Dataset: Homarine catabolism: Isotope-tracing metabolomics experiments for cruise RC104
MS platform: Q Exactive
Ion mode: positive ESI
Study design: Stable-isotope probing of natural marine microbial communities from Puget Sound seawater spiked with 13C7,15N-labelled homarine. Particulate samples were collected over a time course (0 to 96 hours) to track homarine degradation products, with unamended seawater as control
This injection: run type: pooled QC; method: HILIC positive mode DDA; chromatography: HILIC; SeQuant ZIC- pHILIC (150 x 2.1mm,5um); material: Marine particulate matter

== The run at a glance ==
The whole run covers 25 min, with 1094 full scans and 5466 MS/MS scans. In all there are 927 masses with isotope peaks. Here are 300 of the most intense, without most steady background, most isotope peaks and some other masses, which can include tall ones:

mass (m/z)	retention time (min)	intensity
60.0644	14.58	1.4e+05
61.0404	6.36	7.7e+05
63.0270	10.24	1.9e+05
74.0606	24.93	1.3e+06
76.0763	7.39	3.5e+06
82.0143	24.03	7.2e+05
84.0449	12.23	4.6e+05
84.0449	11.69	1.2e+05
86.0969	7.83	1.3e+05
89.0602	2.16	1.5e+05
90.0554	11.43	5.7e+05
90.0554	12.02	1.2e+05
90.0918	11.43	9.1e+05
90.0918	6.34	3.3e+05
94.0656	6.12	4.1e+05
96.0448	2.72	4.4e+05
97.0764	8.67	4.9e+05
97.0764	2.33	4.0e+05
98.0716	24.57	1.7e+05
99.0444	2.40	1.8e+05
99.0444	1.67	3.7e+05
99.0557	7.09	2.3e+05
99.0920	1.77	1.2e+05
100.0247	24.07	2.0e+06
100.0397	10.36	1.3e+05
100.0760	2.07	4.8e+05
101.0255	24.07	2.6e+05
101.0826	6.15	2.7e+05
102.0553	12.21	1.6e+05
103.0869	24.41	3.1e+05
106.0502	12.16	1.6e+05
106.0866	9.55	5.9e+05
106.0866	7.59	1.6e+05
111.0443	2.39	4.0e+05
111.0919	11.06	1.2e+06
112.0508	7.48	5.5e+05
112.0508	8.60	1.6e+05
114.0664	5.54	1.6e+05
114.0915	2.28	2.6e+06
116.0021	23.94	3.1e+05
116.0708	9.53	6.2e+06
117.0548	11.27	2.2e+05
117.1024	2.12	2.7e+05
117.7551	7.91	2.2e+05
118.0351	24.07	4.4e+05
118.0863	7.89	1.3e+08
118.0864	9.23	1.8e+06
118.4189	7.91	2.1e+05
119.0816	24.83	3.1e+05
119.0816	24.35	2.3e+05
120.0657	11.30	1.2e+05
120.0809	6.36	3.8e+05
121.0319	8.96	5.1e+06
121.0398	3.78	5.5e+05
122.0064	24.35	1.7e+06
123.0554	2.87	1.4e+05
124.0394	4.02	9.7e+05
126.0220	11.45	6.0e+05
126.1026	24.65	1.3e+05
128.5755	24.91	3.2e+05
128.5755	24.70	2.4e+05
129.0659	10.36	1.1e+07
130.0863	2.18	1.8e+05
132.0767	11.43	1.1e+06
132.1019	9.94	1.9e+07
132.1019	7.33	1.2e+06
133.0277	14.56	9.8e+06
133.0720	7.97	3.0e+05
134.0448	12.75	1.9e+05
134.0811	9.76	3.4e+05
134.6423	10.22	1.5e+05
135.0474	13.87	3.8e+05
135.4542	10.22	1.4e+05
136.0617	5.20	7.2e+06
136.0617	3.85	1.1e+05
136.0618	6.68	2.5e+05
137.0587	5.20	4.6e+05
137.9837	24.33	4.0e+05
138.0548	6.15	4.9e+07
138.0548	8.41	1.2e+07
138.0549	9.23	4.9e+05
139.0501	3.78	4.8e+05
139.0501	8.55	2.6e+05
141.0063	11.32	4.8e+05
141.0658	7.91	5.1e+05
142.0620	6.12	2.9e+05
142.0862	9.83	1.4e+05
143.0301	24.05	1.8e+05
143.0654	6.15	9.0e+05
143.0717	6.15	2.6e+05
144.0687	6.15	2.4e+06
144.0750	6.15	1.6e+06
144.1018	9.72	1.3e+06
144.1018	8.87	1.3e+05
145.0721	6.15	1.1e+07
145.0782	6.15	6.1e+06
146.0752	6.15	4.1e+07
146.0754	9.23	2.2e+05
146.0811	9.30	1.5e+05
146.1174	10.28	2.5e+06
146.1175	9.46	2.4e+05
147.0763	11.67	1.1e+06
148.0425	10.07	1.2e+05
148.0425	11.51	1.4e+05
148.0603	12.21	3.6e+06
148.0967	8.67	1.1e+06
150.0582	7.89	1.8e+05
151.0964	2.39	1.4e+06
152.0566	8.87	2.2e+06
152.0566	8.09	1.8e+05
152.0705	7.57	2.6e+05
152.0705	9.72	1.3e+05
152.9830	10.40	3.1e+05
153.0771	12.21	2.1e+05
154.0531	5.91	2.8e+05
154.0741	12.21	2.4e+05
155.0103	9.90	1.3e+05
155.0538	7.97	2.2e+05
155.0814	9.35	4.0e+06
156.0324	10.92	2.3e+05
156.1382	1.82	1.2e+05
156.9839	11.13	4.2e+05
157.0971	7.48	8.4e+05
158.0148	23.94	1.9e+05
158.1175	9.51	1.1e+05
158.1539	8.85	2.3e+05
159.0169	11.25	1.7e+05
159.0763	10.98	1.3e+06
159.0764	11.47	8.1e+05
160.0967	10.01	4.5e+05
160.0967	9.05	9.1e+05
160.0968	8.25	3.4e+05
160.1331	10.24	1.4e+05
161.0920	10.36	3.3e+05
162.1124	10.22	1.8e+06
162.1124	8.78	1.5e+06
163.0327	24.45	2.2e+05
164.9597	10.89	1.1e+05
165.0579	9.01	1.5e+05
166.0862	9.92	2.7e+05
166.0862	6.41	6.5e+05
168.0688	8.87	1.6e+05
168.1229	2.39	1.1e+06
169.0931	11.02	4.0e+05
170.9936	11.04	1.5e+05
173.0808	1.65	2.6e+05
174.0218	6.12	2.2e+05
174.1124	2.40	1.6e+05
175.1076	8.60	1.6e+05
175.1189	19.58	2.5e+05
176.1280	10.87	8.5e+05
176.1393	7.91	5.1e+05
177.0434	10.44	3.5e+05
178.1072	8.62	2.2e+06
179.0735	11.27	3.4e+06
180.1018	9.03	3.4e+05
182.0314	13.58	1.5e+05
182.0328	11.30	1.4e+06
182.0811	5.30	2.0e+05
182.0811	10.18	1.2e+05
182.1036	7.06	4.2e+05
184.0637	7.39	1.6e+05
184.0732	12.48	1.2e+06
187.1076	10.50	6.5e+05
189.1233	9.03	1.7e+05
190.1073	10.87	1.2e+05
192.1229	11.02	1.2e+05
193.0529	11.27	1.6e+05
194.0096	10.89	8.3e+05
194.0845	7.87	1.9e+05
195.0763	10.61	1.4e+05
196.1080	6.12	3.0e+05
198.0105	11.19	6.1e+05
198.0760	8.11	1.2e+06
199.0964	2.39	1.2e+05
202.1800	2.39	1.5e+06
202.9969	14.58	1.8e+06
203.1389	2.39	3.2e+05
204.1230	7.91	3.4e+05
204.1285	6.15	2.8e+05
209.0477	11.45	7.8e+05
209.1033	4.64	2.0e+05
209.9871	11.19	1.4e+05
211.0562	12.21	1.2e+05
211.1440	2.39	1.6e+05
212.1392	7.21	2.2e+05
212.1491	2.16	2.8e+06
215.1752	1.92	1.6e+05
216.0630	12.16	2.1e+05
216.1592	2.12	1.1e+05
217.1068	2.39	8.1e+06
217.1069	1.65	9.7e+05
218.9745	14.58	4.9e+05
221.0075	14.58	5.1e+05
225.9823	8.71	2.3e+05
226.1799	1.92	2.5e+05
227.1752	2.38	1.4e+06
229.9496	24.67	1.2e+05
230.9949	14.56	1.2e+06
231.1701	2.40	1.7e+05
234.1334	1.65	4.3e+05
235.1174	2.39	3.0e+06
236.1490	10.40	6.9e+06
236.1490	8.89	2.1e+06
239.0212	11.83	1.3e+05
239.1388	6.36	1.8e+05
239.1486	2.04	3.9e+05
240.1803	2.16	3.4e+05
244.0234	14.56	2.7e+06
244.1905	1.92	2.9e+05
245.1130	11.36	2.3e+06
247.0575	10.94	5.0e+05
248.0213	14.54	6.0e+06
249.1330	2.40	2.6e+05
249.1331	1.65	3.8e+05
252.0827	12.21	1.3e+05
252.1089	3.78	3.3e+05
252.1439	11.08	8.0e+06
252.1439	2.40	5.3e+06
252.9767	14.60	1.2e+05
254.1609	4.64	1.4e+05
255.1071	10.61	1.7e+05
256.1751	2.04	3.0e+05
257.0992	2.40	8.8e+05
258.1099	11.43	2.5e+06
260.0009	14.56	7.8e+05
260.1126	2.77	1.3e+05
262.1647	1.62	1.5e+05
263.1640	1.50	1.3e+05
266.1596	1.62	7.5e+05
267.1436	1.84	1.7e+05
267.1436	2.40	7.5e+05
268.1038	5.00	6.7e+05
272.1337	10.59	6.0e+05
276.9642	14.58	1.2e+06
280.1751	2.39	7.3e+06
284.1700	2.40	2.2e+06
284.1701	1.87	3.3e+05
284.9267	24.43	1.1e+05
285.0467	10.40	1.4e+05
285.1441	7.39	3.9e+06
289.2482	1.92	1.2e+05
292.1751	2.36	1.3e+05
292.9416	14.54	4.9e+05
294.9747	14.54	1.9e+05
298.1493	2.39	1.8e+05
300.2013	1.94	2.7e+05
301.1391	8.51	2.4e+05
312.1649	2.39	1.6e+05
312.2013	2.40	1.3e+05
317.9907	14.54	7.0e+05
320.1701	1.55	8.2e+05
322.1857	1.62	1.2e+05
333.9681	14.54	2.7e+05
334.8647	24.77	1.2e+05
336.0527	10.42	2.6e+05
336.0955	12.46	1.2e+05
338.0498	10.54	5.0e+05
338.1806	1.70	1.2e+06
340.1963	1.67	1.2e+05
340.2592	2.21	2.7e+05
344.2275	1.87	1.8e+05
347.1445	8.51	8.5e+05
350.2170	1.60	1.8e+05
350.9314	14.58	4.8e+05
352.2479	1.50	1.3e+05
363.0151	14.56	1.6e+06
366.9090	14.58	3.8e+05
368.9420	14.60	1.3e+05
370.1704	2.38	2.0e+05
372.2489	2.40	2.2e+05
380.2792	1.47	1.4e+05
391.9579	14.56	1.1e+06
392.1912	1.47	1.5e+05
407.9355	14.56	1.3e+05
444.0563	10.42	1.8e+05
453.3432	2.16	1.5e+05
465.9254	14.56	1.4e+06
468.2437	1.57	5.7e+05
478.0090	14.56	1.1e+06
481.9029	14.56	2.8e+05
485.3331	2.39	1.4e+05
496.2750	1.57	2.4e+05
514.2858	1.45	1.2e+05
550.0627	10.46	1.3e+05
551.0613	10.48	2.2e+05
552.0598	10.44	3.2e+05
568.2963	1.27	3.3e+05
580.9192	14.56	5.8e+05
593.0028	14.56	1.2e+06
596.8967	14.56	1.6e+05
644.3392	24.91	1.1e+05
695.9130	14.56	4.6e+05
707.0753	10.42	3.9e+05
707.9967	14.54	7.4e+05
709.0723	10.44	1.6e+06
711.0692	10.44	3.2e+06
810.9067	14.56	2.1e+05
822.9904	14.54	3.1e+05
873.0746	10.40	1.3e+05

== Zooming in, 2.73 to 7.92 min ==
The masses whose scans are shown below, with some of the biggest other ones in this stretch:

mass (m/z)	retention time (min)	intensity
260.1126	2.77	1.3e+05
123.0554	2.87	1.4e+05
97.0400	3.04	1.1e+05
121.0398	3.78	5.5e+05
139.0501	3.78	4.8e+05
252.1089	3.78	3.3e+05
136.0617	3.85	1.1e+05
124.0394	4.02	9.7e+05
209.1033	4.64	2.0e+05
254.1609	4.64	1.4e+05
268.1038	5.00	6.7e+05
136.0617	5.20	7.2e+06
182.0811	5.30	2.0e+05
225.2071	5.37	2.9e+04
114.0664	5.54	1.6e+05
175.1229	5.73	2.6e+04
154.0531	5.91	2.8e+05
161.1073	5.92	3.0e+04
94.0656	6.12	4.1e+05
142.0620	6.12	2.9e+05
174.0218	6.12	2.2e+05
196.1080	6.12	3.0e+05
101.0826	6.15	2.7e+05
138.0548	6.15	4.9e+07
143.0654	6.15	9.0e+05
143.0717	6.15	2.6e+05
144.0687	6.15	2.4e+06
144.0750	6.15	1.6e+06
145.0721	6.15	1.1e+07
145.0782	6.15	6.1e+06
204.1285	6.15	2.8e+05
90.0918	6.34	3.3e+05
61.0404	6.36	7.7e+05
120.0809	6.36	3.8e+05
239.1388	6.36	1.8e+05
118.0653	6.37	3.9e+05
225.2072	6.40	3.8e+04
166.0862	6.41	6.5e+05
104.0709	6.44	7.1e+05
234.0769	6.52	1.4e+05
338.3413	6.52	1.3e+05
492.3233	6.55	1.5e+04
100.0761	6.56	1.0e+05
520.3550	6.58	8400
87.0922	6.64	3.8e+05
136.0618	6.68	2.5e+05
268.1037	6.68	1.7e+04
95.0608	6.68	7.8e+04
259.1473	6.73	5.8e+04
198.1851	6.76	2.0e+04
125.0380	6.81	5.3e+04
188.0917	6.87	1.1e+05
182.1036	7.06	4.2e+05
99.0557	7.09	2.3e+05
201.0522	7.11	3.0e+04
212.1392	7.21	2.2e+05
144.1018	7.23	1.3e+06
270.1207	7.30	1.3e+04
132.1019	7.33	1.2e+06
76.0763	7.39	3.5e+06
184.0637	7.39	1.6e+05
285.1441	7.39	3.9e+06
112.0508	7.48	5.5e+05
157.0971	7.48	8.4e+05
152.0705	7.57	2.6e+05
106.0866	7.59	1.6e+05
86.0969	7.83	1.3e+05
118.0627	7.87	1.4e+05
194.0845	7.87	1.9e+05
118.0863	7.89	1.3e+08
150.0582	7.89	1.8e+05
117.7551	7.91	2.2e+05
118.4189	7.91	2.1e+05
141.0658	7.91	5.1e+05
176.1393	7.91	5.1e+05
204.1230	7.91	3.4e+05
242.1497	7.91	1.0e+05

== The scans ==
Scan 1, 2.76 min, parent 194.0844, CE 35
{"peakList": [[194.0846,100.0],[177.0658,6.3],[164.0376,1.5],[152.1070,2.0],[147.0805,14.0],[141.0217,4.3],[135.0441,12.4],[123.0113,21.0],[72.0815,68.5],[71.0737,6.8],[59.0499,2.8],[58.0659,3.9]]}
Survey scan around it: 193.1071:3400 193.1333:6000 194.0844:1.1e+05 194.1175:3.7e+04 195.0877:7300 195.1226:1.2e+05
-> Tentative composition C7H16NO3S+.
Fragment ions: 58.0659 = C3H8N+; 59.0499 = C3H7O+; 72.0815 = C4H10N+; 123.0113 = C3H7O3S+ (loss of C4H9N); 194.0846 = C7H16NO3S+ precursor

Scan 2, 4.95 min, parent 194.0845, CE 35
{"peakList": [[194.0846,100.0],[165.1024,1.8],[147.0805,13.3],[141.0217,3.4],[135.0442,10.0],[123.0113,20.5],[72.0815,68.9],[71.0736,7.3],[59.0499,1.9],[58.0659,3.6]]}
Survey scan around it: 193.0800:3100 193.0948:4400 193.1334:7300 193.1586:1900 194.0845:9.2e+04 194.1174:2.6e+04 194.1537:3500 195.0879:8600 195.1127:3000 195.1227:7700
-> Tentative composition C7H16NO3S+.
Fragment ions: 58.0659 = C3H8N+; 72.0815 = C4H10N+; 123.0113 = C3H7O3S+ (loss of C4H9N); 194.0846 = C7H16NO3S+ precursor

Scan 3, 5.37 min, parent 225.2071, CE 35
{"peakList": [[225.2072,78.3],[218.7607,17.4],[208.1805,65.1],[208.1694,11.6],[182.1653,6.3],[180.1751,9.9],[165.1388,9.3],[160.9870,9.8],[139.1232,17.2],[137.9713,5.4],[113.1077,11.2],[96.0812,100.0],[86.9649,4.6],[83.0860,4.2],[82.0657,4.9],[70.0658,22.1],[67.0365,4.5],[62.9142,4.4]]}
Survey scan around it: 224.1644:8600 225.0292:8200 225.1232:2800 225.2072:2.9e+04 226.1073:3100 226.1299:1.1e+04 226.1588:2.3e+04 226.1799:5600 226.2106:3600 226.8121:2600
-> Ion C12H25N4+, likely [M+H]+ of C12H24N4; structure open.
Fragment ions: 70.0658 = C4H8N+; 82.0657 = C5H8N+; 83.0860 = C6H11+; 96.0812 = C6H10N+; 113.1077 = C6H13N2+; 139.1232 = C8H15N2+ (loss of C4H10N2); 165.1388 = C10H17N2+ (loss of C2H8N2); 182.1653 = C10H20N3+ (loss of C2H5N); 208.1805 = C12H22N3+ (loss of NH3); 225.2072 = C12H25N4+ precursor
Ranked candidates for C12H24N4 [M+H]+: CC1CC2NC(C)NC3NC(C)CC(N1)C23, p=0.14; 5,12-dimethyl-1,4,8,11-tetrazacyclotetradeca-4,11-diene, CC1=NCCNCCC(C)=NCCNCC1, p=0.10; CC1CC2NC(C)CC3NC(C)CC(N1)N32, p=0.04; something else, p=0.72

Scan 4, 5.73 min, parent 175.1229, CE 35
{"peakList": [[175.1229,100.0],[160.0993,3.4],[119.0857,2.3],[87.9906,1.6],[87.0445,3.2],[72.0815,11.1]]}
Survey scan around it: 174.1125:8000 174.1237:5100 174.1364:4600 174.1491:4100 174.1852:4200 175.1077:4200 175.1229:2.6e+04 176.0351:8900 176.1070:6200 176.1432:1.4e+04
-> The ion is C11H15N2+.
Fragment ions: 72.0815 = C4H10N+; 119.0857 = C9H11+ (loss of C2H4N2); 160.0993 = C10H12N2+•; 175.1229 = C11H15N2+ precursor

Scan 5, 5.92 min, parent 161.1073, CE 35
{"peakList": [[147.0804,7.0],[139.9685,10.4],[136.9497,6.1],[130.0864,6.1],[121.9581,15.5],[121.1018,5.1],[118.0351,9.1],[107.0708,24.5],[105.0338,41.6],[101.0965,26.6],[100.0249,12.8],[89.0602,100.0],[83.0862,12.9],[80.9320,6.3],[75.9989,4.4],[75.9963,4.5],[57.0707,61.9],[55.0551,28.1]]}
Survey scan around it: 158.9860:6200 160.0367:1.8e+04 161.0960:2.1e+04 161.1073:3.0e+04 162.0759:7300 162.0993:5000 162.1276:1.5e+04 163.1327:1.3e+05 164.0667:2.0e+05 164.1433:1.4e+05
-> The ion is C10H13N2+. Another ion of the same compound would help confirm this. Much of the strong signal is not assigned to this ion.

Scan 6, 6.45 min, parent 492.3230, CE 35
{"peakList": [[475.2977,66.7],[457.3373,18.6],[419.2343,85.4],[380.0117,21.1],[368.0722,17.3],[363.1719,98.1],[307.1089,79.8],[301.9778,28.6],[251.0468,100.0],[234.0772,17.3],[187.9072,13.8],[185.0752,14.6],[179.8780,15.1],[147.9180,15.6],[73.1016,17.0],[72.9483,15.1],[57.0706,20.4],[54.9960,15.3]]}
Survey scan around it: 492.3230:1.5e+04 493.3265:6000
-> Ion C28H47NO4P+, likely [M+NH4]+ of C28H43O4P; structure open.

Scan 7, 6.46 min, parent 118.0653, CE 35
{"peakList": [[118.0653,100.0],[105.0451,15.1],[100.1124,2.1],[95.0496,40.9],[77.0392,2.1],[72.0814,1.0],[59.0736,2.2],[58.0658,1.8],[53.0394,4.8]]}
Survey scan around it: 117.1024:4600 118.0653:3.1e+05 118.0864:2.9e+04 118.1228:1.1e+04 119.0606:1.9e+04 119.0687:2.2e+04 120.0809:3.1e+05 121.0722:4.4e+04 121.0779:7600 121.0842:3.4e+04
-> Tentative composition C8H8N+.

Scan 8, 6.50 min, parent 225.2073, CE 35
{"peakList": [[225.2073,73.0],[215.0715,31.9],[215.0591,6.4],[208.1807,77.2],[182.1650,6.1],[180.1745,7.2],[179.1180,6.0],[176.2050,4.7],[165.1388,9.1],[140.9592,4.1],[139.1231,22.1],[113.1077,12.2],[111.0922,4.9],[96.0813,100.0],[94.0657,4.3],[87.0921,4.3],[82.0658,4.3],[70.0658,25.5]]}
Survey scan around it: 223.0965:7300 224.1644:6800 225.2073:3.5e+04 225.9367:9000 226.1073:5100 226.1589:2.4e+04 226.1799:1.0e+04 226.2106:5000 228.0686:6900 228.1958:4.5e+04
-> Ion C12H25N4+, likely [M+H]+ of C12H24N4; structure open.
Fragment ions: 70.0658 = C4H8N+; 82.0658 = C5H8N+; 87.0921 = C4H11N2+; 94.0657 = C6H8N+; 96.0813 = C6H10N+; 111.0922 = C6H11N2+; 113.1077 = C6H13N2+; 139.1231 = C8H15N2+ (loss of C4H10N2); 165.1388 = C10H17N2+ (loss of C2H8N2); 182.1650 = C10H20N3+ (loss of C2H5N); 208.1807 = C12H22N3+ (loss of NH3); 225.2073 = C12H25N4+ precursor
Ranked candidates for C12H24N4 [M+H]+: CC1CC2NC(C)NC3NC(C)CC(N1)C23, p=0.14; 5,12-dimethyl-1,4,8,11-tetrazacyclotetradeca-4,11-diene, CC1=NCCNCCC(C)=NCCNCC1, p=0.10; CC1CC2NC(C)CC3NC(C)CC(N1)N32, p=0.04; something else, p=0.72

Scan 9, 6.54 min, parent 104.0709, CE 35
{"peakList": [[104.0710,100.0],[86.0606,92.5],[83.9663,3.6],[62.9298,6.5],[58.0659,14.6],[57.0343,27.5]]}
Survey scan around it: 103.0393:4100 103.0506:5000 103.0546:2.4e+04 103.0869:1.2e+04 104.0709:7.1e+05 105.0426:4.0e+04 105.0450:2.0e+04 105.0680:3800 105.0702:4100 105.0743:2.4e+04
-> [M+H]+ of C4H9NO2, probably 3-aminoisobutanoic acid, CC(CN)C(=O)O.
Fragment ions: 57.0343 = C3H5O+ (loss of CH5NO); 58.0659 = C3H8N+ (loss of CH2O2); 86.0606 = C4H8NO+ (loss of H2O); 104.0710 = C4H10NO2+ precursor
Ranked candidates for C4H9NO2 [M+H]+: 3-aminoisobutanoic acid, CC(CN)C(=O)O, p=0.80; something else, p=0.20

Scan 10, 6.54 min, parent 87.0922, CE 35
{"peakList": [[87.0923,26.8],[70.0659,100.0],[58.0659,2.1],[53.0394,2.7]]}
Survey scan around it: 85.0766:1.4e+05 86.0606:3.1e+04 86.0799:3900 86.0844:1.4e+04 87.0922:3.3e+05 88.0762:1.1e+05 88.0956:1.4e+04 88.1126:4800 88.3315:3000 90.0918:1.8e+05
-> Ion C4H11N2+, likely [M+H]+ of C4H10N2; structure open.
Fragment ions: 70.0659 = C4H8N+ (loss of NH3); 87.0923 = C4H11N2+ precursor
Ranked candidates for C4H10N2 [M+H]+: 2-methylprop-1-ene-1,1-diamine, CC(C)=C(N)N, p=0.11; 1-imino-2-methylpropan-2-amine, CC(C)(N)C=N, p=0.04; but-3-ene-1,1-diamine, C=CCC(N)N, p=0.04; 2-(methylideneamino)propan-2-amine, C=NC(C)(C)N, p=0.04; pyrrolidin-3-amine, NC1CCNC1, p=0.03; something else, p=0.74

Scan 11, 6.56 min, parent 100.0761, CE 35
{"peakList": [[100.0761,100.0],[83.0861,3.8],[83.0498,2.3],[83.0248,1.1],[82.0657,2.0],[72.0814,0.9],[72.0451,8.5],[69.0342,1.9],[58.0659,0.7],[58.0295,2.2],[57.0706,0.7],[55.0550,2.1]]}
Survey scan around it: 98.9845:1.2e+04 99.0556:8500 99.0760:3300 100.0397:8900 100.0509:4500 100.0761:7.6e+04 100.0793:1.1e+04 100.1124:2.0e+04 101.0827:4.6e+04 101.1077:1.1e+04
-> Ion C5H10NO+, likely [M+H]+ of C5H9NO; structure open.
Fragment ions: 55.0550 = C4H7+ (loss of CH3NO); 57.0706 = C4H9+ (loss of HNCO); 58.0295 = C2H4NO+ (loss of C3H6); 58.0659 = C3H8N+ (loss of C2H2O); 69.0342 = C4H5O+ (loss of CH5N); 72.0451 = C3H6NO+ (loss of C2H4); 72.0814 = C4H10N+ (loss of CO); 82.0657 = C5H8N+ (loss of H2O); 83.0498 = C5H7O+ (loss of NH3); 100.0761 = C5H10NO+ precursor
Ranked candidates for C5H9NO [M+H]+: Butyl isocyanate, CCCCN=C=O, p=0.17; 4-ethylazetidin-2-one, CCC1CC(=O)N1, p=0.07; something else, p=0.76

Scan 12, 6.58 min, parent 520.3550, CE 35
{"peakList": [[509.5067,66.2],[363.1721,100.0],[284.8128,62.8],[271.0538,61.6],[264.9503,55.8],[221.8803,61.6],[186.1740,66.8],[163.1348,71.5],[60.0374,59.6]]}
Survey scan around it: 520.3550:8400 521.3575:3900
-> Tentative composition C30H51NO4P+. A better scan would help confirm this. Much of the strong signal is not assigned to this ion.

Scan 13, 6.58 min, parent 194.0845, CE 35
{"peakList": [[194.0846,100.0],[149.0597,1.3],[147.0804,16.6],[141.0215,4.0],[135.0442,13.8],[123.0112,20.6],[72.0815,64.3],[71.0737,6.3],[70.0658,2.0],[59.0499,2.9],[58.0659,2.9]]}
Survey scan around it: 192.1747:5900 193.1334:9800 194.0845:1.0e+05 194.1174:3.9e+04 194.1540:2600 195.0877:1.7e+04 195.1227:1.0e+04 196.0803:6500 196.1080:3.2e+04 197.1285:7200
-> Tentative composition C7H16NO3S+.
Fragment ions: 58.0659 = C3H8N+; 59.0499 = C3H7O+; 72.0815 = C4H10N+; 123.0112 = C3H7O3S+ (loss of C4H9N); 194.0846 = C7H16NO3S+ precursor

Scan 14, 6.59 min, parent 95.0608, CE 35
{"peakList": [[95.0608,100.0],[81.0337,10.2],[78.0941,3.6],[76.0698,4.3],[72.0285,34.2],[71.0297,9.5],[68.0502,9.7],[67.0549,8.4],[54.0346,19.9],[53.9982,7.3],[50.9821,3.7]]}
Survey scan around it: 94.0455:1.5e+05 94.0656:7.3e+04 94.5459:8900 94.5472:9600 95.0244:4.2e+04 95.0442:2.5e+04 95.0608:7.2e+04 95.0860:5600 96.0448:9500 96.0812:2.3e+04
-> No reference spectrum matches. No formula scored well. Fragments with one fitting formula: 67.0549 C5H7+. The spectrum may be mixed.

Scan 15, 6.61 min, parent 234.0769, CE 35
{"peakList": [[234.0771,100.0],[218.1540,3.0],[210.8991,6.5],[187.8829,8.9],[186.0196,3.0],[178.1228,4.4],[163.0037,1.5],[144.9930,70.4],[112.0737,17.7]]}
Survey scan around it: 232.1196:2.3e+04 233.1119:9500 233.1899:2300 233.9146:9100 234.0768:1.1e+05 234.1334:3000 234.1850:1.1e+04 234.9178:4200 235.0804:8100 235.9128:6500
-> Tentatively C[N+](C)(CCO)CCCS(=O)(=O)[O-] (C7H17NO4S, [M+Na]+). Likely class: Organic sulfonic acids and derivatives.
Fragment ions: 112.0737 = C4H11NNaO+; 144.9930 = C3H6NaO3S+ (loss of C4H11NO); 234.0771 = C7H17NNaO4S+ precursor
Ranked candidates for C7H17NO4S [M+Na]+: C[N+](C)(CCO)CCCS(=O)(=O)[O-], p=0.54; something else, p=0.46

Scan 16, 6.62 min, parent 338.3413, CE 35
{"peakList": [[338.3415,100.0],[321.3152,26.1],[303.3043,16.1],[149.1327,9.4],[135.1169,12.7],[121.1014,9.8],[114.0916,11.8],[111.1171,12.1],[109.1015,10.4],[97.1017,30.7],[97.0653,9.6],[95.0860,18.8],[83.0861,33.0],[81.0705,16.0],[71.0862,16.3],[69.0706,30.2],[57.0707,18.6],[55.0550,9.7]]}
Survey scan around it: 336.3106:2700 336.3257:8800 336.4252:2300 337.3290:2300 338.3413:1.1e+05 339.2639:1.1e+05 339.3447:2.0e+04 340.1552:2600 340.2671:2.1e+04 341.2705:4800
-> Ion C22H44NO+, likely [M+H]+ of C22H43NO; structure open.
Fragment ions: 55.0550 = C4H7+; 57.0707 = C4H9+; 69.0706 = C5H9+; 71.0862 = C5H11+; 81.0705 = C6H9+; 83.0861 = C6H11+; 95.0860 = C7H11+; 97.0653 = C6H9O+; 97.1017 = C7H13+; 109.1015 = C8H13+; 111.1171 = C8H15+; 114.0916 = C6H12NO+; 121.1014 = C9H13+; 135.1169 = C10H15+; 149.1327 = C11H17+; 321.3152 = C22H41O+ (loss of NH3); 338.3415 = C22H44NO+ precursor

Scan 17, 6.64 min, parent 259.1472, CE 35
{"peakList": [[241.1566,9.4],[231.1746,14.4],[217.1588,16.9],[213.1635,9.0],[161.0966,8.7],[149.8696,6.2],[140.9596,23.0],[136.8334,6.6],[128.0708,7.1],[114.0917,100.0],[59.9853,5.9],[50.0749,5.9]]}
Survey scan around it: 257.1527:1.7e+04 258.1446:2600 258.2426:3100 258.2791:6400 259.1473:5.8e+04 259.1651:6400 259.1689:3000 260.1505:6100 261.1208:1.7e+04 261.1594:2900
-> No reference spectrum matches. Formula candidates: C12H23N2O2S+, score 0.21. Fragments with one fitting formula: 128.0708 C6H10NO2+, 114.0917 C6H12NO+.

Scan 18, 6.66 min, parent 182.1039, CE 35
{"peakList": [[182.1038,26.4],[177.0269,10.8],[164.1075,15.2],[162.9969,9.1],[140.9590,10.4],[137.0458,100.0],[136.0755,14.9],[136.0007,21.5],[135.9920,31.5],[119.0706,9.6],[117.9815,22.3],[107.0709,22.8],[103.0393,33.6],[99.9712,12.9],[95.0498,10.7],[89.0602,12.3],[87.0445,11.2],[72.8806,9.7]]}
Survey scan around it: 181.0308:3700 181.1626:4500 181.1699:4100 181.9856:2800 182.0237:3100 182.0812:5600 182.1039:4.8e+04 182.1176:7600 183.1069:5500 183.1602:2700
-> Tentative composition C7H12N5O+. A better scan would help confirm this.

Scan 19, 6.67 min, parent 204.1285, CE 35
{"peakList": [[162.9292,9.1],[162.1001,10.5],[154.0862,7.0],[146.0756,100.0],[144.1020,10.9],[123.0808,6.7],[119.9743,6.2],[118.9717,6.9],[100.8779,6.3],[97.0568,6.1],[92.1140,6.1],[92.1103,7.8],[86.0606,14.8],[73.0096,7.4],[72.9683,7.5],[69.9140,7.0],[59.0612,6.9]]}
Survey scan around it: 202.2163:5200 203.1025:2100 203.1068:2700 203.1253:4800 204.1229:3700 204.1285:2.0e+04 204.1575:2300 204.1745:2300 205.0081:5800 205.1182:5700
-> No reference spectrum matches. No formula scored well.

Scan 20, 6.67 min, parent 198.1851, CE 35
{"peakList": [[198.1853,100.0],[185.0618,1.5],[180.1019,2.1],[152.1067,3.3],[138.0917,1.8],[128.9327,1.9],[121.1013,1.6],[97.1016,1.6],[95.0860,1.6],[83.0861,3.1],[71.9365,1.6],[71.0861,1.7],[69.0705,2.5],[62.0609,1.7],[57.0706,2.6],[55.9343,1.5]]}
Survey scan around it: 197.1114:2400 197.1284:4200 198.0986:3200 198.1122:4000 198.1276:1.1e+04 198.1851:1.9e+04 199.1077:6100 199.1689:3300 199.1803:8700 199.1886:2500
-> The ion is C12H24NO+. The spectrum may be mixed.
Fragment ions: 57.0706 = C4H9+; 62.0609 = C2H8NO+; 69.0705 = C5H9+; 71.0861 = C5H11+; 83.0861 = C6H11+; 95.0860 = C7H11+; 97.1016 = C7H13+; 121.1013 = C9H13+; 198.1853 = C12H24NO+ precursor

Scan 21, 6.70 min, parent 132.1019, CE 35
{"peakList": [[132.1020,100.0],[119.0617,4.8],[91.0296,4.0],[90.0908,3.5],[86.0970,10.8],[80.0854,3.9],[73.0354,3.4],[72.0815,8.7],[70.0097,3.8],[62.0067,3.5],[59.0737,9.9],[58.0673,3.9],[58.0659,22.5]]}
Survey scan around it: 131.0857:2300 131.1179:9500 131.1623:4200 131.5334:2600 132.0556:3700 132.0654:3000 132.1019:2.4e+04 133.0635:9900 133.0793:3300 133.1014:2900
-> Ion C6H14NO2+, likely [M+H]+ of C6H13NO2; structure open.
Fragment ions: 58.0659 = C3H8N+ (loss of C3H6O2); 72.0815 = C4H10N+ (loss of C2H4O2); 86.0970 = C5H12N+ (loss of CH2O2); 90.0908 = C4H12NO+ (loss of C2H2O); 132.1020 = C6H14NO2+ precursor

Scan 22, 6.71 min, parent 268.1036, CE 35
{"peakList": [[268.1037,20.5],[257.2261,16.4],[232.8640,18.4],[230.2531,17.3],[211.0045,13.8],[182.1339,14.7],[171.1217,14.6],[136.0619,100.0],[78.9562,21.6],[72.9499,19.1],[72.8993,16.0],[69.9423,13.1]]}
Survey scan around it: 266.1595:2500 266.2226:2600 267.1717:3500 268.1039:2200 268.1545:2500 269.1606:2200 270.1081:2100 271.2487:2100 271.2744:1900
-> Tentative composition C10H14N5O4+. A better scan would help confirm this. The spectrum may be mixed.

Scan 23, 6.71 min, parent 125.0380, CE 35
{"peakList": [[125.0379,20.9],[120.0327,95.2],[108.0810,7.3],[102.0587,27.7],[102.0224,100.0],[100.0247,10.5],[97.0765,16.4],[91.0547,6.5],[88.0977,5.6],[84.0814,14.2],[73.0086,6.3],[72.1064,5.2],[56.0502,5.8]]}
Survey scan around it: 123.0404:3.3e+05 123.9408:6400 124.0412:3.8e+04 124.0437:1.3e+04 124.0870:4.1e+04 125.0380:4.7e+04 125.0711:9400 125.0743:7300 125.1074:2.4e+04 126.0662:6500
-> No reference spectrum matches. No formula scored well. The spectrum may be mixed.

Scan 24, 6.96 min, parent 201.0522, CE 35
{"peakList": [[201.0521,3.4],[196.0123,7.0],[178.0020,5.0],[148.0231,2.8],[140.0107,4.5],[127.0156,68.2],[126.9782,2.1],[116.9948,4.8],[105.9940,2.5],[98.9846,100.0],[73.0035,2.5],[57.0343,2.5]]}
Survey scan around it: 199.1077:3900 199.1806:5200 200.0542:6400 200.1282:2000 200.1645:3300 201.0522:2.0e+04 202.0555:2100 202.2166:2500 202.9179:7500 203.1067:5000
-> Ion C5H14O6P+, likely [M+H]+ of C5H13O6P; structure open.
Fragment ions: 98.9846 = H4O4P+; 116.9948 = H6O5P+ (loss of C5H8O); 127.0156 = C2H8O4P+ (loss of C3H6O2); 201.0521 = C5H14O6P+ precursor
Ranked candidates for C5H13O6P [M+H]+: 2,3-dihydroxypropyl ethyl hydrogen phosphate, CCOP(=O)(O)OCC(O)CO, p=0.39; 1,3-dihydroxypropan-2-yl ethyl hydrogen phosphate, CCOP(=O)(O)OC(CO)CO, p=0.19; something else, p=0.42

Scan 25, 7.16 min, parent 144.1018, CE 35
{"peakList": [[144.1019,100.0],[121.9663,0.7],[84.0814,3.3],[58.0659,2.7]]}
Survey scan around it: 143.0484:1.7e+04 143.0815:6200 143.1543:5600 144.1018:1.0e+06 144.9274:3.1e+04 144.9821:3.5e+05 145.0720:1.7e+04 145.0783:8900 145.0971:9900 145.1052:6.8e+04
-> The ion is C7H14NO2+.
Fragment ions: 58.0659 = C3H8N+ (loss of C4H6O2); 84.0814 = C5H10N+ (loss of C2H4O2); 144.1019 = C7H14NO2+ precursor

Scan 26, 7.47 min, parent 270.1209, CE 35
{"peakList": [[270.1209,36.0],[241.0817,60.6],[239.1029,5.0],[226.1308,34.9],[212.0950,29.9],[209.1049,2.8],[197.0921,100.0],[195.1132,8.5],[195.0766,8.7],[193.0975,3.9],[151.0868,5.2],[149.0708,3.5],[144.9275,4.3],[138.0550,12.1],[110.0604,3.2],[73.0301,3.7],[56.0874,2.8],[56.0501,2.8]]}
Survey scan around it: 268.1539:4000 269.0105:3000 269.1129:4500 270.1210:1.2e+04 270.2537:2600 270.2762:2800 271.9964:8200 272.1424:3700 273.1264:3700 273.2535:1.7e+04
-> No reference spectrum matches. No formula scored well. Neutral losses: CO2 to 226.1308. Fragments with one fitting formula: 151.0868 C8H11N2O+, 138.0550 C7H8NO2+.

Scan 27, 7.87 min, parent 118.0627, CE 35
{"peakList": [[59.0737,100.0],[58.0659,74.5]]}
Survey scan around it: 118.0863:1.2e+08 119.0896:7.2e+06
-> The ion is C6H9NNa+. Another ion of the same compound would help confirm this. The spectrum may be mixed.

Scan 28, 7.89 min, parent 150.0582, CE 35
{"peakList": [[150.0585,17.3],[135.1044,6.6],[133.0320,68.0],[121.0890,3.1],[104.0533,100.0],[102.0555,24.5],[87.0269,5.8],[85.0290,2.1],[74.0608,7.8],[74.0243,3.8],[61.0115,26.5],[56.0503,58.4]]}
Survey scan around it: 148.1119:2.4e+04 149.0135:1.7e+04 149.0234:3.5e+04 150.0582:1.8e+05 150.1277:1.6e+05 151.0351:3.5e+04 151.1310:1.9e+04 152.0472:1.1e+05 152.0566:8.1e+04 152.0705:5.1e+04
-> C5H11NO2S, seen as [M+H]+. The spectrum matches Methionine, C(CSC)C(N)C(=O)O (MSI level 2).
Fragment ions: 56.0503 = C3H6N+ (loss of C2H6O2S); 61.0115 = C2H5S+ (loss of C3H7NO2); 74.0243 = C2H4NO2+ (loss of C3H8S); 74.0608 = C3H8NO+ (loss of C2H4OS); 87.0269 = C4H7S+ (loss of CH5NO2); 102.0555 = C4H8NO2+ (loss of CH4S); 104.0533 = C4H10NS+ (loss of CH2O2); 133.0320 = C5H9O2S+ (loss of NH3); 150.0585 = C5H12NO2S+ precursor

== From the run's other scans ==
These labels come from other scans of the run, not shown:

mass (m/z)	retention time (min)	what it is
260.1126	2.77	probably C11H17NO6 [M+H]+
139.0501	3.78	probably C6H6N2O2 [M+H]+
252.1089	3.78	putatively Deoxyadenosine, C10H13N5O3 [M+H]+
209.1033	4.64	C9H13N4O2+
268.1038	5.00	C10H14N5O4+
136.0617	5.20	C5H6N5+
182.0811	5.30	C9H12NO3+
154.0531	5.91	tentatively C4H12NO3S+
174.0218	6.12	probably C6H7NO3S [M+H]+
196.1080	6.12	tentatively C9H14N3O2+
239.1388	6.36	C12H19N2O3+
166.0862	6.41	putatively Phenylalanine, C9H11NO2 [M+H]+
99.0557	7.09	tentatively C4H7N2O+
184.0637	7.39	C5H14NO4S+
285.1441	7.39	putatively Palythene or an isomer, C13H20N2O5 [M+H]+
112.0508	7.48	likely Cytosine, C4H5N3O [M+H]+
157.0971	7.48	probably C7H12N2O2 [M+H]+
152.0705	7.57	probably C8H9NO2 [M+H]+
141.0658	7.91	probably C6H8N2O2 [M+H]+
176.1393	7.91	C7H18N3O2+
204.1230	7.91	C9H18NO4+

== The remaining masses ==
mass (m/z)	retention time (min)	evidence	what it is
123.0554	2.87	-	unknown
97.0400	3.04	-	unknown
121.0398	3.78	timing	probably [M+H-H2O]+ of the molecule that gives 139.0501 (C6H6N2O2)
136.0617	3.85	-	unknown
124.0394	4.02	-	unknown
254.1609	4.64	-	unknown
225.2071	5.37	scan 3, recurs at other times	probably C12H24N4 [M+H]+ (perhaps background, or a peak's tail)
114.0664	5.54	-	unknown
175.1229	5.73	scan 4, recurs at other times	C11H15N2+ (perhaps background, or a peak's tail)
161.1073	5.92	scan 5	probably C10H13N2+ (the spectrum may be mixed)
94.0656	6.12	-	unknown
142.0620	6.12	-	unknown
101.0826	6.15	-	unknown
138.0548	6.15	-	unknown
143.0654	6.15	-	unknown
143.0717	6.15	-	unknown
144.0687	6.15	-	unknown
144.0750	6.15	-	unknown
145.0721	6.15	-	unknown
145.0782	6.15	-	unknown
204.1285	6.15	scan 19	unknown
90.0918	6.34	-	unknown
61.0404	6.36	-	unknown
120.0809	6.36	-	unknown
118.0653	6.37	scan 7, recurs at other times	tentatively C8H8N+ (perhaps background, or a peak's tail)
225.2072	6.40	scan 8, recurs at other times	probably C12H24N4 [M+H]+ (perhaps background, or a peak's tail)
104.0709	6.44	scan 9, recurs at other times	likely 3-aminoisobutanoic acid, C4H9NO2 [M+H]+ (perhaps background, or a peak's tail)
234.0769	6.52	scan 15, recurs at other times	tentatively C[N+](C)(CCO)CCCS(=O)(=O)[O-], C7H17NO4S [M+Na]+, usually a lab contaminant (perhaps background, or a peak's tail)
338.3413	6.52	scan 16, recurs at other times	probably C22H43NO [M+H]+ (perhaps background, or a peak's tail)
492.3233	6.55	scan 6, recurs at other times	probably C28H43O4P [M+NH4]+ (perhaps background, or a peak's tail)
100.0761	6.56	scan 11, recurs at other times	probably C5H9NO [M+H]+ (perhaps background, or a peak's tail)
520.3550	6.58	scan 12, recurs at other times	tentatively C30H51NO4P+ (the spectrum may be mixed) (perhaps background, or a peak's tail)
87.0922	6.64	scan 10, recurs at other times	probably C4H10N2 [M+H]+ (perhaps background, or a peak's tail)
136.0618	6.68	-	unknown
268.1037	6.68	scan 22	tentatively C10H14N5O4+ (the spectrum may be mixed)
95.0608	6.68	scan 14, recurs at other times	unknown (perhaps background, or a peak's tail)
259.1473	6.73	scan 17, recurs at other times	unknown (perhaps background, or a peak's tail)
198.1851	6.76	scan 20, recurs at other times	C12H24NO+ (the spectrum may be mixed) (perhaps background, or a peak's tail)
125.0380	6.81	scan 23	unknown
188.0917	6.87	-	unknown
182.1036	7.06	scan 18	tentatively C7H12N5O+
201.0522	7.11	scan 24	probably C5H13O6P [M+H]+
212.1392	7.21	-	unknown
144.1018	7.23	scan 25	C7H14NO2+
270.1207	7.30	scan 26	unknown
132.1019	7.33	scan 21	probably C6H13NO2 [M+H]+
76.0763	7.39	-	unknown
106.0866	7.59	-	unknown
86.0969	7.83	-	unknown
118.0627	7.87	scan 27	probably C6H9NNa+ (the spectrum may be mixed)
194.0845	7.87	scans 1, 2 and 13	tentatively C7H16NO3S+
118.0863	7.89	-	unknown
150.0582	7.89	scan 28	putatively Methionine, C5H11NO2S [M+H]+
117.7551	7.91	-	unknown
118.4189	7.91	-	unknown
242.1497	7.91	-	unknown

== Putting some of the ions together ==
- At 3.78 min, 2 masses probably come from one molecule, C6H6N2O2: 139.0501 [M+H]+ and 121.0398 [M+H-H2O]+.